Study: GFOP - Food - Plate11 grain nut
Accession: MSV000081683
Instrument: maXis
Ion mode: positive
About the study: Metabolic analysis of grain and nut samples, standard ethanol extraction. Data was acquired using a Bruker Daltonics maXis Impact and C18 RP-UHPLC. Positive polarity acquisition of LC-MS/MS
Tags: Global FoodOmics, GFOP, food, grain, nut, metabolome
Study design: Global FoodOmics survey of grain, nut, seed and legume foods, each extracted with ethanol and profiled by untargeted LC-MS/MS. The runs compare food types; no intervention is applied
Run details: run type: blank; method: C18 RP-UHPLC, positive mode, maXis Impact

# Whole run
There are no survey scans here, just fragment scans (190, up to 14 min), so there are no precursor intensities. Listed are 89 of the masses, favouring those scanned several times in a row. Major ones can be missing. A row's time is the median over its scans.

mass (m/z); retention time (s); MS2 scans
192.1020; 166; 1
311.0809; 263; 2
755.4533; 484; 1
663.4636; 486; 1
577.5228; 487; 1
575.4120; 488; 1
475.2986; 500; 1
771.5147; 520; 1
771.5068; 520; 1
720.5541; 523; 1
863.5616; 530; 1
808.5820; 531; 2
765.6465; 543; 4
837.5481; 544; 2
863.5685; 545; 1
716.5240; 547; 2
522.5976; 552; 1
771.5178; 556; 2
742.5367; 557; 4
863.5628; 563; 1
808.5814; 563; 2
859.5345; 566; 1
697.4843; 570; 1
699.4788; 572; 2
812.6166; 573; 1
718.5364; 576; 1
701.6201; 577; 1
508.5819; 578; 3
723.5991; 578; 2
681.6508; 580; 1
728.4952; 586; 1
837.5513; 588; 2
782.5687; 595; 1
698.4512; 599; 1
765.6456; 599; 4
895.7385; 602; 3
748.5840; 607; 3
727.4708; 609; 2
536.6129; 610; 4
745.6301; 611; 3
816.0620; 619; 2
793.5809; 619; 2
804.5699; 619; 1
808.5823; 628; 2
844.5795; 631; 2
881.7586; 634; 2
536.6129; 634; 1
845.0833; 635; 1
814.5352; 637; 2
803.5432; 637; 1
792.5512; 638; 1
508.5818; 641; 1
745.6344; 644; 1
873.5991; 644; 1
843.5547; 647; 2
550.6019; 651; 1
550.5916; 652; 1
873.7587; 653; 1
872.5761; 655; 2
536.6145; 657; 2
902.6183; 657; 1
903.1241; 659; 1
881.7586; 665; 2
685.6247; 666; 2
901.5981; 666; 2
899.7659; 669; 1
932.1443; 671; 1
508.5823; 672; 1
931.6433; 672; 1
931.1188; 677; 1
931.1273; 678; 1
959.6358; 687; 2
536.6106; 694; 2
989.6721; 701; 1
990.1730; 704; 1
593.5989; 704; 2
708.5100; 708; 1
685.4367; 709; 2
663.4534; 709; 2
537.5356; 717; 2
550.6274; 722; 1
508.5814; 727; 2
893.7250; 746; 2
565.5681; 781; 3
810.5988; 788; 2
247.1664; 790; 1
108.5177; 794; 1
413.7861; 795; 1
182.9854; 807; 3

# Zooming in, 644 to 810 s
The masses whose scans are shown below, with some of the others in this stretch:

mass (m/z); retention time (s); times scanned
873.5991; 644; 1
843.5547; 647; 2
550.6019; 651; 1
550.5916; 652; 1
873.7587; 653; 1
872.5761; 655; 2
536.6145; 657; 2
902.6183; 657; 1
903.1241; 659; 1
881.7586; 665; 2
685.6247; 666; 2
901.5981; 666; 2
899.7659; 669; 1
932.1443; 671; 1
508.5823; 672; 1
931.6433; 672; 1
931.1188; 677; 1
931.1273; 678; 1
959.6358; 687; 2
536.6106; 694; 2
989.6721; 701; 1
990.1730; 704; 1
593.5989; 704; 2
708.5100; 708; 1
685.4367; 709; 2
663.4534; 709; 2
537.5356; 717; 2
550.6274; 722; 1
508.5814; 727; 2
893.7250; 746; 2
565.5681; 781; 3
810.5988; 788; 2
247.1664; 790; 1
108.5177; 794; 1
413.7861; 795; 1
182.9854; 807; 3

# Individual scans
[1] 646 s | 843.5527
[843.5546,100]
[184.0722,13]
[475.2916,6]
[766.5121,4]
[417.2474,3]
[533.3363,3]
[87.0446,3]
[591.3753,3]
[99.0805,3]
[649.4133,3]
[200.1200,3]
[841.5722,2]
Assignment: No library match. Formula: undetermined.

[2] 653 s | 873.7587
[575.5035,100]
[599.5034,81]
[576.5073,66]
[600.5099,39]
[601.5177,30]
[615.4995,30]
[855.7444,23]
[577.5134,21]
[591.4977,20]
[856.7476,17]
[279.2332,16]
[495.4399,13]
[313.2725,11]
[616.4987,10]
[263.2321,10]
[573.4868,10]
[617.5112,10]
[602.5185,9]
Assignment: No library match. Formula: undetermined.

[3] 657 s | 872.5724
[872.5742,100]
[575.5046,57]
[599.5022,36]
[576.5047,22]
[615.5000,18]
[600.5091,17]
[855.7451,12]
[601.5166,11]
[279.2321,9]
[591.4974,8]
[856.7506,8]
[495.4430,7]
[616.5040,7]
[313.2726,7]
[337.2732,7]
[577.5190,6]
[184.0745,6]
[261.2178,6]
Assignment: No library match. Formula: undetermined.

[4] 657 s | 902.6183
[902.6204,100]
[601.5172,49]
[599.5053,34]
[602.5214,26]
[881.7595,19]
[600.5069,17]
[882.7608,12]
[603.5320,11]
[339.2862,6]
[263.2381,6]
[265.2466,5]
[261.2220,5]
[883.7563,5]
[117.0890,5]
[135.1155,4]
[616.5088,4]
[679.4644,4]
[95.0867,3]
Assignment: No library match. Formula: undetermined.

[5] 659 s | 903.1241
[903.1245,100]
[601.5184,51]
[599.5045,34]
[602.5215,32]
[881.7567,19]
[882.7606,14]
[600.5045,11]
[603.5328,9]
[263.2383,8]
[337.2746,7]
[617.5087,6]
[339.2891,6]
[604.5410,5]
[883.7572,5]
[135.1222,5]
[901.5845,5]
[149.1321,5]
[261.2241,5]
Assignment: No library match. Formula: undetermined.

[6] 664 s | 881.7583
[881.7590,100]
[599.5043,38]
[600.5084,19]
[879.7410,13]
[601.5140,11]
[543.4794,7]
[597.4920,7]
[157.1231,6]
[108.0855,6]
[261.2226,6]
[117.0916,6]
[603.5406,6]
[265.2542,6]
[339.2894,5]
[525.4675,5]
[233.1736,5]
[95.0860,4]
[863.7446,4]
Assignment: Likely formula C57H100O6 ([M+H]+, ion C57H101O6+). (p = 0.79).
Annotated peaks:
- 95.0860 = C7H11+
- 117.0916 = C6H13O2+
- 157.1231 = C9H17O2+
- 261.2226 = C18H29O+
- 339.2894 = C21H39O3+
- 525.4675 = C36H61O2+
- 543.4794 = C36H63O3+
- 599.5043 = C39H67O4+
- 881.7590 = precursor

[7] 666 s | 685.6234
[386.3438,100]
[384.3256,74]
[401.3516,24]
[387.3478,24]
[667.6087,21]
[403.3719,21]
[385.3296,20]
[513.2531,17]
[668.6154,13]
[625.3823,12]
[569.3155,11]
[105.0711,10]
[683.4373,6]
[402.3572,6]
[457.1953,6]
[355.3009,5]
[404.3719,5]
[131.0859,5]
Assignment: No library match. Tentative formulas, best first: C44H81N2O3+, score 0.17.

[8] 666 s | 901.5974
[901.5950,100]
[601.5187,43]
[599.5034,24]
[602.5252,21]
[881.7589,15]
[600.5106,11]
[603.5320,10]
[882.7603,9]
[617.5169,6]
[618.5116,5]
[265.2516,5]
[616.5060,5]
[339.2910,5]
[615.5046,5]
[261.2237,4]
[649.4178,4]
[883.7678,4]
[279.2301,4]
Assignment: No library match. Formula: undetermined.

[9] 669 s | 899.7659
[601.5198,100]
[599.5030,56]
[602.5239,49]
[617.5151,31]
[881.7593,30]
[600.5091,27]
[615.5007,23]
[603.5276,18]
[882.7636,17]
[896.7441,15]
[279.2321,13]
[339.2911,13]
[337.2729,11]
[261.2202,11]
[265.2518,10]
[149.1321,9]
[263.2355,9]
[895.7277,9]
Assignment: Ion formula probably C57H103O7+.
Annotated peaks:
- 149.1321 = C11H17+
- 265.2518 = C18H33O+
- 279.2321 = C18H31O2+
- 337.2729 = C21H37O3+
- 339.2911 = C21H39O3+
- 599.5030 = C39H67O4+
- 601.5198 = C39H69O4+
- 615.5007 = C39H67O5+
- 617.5151 = C39H69O5+
- 881.7593 = C57H101O6+
- 882.7636 = C57H102O6+•

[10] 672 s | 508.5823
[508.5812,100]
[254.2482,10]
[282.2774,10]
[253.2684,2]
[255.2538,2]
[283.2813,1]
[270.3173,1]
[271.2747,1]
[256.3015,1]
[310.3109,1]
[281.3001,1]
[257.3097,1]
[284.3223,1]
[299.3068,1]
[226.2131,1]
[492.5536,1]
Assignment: Ion formula probably C35H74N+. This scan alone may not settle the call.

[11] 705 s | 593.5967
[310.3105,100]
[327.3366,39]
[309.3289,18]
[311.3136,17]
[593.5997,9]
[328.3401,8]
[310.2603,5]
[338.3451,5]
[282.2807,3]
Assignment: Likely CCCCCCCCCCCCCCCCCC(=O)NCCNC(=O)CCCCCCCCCCCCCCCCC or a close isomer (C38H76N2O2, [M+H]+). (p = 0.75). Likely class: Fatty Acyls.
Annotated peaks:
- 310.3105 = C20H40NO+
- 327.3366 = C20H43N2O+
- 593.5997 = precursor

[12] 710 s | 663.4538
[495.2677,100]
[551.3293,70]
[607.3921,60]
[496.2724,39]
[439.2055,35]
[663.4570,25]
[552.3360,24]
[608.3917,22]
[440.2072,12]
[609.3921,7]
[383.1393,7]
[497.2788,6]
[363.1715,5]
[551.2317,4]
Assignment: C42H63O4P, seen as [M+H]+. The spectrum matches Tris(2,4-di-tert-butylphenyl)phosphate, CC(C)(C)c1ccc(OP(=O)(Oc2ccc(C(C)(C)C)cc2C(C)(C)C)Oc2ccc(C(C)(C)C)cc2C(C)(C)C)c(C(C)(C)C)c1 (MSI level 2). Regioisomers cannot be ruled out by MS2. Compound class: Organic phosphoric acids and derivatives.
Annotated peaks:
- 383.1393 = C22H24O4P+
- 439.2055 = C26H32O4P+
- 495.2677 = C30H40O4P+
- 551.3293 = C34H48O4P+
- 552.3360 = C34H49O4P+•
- 607.3921 = C38H56O4P+
- 663.4570 = precursor

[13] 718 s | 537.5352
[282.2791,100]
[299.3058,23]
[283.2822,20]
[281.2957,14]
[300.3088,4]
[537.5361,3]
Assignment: Tentatively N-[2-(hexadecanoylamino)ethyl]hexadecanamide, CCCCCCCCCCCCCCCC(=O)NCCNC(=O)CCCCCCCCCCCCCCC or a related isomer (C34H68N2O2, [M+H]+). (p = 0.68). Likely class: Fatty Acyls.
Annotated peaks:
- 281.2957 = C18H37N2+
- 282.2791 = C18H36NO+
- 299.3058 = C18H39N2O+
- 537.5361 = precursor

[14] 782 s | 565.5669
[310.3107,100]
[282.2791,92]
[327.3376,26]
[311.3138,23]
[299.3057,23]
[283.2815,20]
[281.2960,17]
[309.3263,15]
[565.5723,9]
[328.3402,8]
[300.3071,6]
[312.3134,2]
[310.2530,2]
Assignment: Likely N-[2-(hexadecanoylamino)ethyl]octadecanamide, CCCCCCCCCCCCCCCCCC(=O)NCCNC(=O)CCCCCCCCCCCCCCC or a close isomer (C36H72N2O2, [M+H]+). (p = 0.73). Likely class: Fatty Acyls.
Annotated peaks:
- 281.2960 = C18H37N2+
- 282.2791 = C18H36NO+
- 299.3057 = C18H39N2O+
- 309.3263 = C20H41N2+
- 310.3107 = C20H40NO+
- 327.3376 = C20H43N2O+
- 565.5723 = precursor

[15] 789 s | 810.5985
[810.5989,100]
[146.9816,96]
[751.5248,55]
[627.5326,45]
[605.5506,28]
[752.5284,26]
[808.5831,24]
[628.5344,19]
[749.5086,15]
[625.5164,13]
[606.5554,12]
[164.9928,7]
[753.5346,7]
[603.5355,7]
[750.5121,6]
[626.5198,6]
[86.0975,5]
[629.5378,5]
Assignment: The ion is C44H86NNaO8P+. (p = 0.94). Likely class: Glycerophospholipids.
Annotated peaks:
- 146.9816 = C2H5NaO4P+
- 164.9928 = C2H7NaO5P+
- 751.5248 = C41H77NaO8P+
- 810.5989 = precursor

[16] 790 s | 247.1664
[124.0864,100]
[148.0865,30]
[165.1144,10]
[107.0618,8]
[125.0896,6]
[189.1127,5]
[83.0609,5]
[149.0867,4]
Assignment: Ion formula probably C12H19N6+. (p = 0.74).
Annotated peaks:
- 83.0609 = C4H7N2+
- 124.0864 = C6H10N3+
- 148.0865 = C8H10N3+
- 165.1144 = C8H13N4+
- 189.1127 = C10H13N4+

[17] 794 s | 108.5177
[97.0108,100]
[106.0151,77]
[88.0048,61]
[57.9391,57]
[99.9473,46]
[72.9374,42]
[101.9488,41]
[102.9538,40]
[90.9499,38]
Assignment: Likely inorganic or metal-containing ion. This scan alone may not settle the call. (p = 0.78)

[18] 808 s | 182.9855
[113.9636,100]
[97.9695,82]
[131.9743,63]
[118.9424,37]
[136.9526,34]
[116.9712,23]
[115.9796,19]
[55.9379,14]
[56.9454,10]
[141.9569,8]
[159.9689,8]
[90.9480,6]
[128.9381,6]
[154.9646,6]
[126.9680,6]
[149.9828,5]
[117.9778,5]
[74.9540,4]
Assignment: Likely inorganic or metal-containing ion. (p = 0.80)

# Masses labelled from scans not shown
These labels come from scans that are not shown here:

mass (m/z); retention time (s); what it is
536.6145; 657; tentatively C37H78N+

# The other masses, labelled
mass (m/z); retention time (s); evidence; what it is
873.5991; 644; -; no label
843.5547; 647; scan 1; no label
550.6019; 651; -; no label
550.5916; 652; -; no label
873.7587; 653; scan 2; no label
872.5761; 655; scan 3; no label
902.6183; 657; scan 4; no label
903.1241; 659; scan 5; no label
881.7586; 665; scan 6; probably C57H100O6 [M+H]+
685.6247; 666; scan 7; no label
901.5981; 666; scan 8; no label
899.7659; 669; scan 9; tentatively C57H103O7+
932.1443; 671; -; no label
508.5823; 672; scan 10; tentatively C35H74N+
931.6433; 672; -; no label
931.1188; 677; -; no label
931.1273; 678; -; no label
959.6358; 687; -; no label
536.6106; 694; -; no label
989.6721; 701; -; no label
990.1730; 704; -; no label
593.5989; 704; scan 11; likely CCCCCCCCCCCCCCCCCC(=O)NCCNC(=O)CCCCCCCCCCCCCCCCC or an isomer, C38H76N2O2 [M+H]+, usually a lab contaminant
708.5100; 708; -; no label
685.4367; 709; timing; probably [M+Na]+ of the molecule that gives 663.4534 (putatively Tris(2,4-di-tert-butylphenyl)phosphate), usually a lab contaminant
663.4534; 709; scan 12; putatively Tris(2,4-di-tert-butylphenyl)phosphate, C42H63O4P [M+H]+, usually a lab contaminant
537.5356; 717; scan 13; tentatively N-[2-(hexadecanoylamino)ethyl]hexadecanamide or an isomer, C34H68N2O2 [M+H]+, usually a lab contaminant
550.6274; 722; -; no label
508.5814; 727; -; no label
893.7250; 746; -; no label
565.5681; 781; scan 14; likely N-[2-(hexadecanoylamino)ethyl]octadecanamide or an isomer, C36H72N2O2 [M+H]+, usually a lab contaminant
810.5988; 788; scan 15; C44H86NNaO8P+
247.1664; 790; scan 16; tentatively C12H19N6+
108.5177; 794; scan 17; probably an inorganic or metal-containing ion
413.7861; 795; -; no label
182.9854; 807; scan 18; probably an inorganic or metal-containing ion

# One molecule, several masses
- At 709 s, 2 masses probably come from one molecule, putatively Tris(2,4-di-tert-butylphenyl)phosphate (C42H63O4P), usually a lab contaminant: 663.4534 [M+H]+ and 685.4367 [M+Na]+.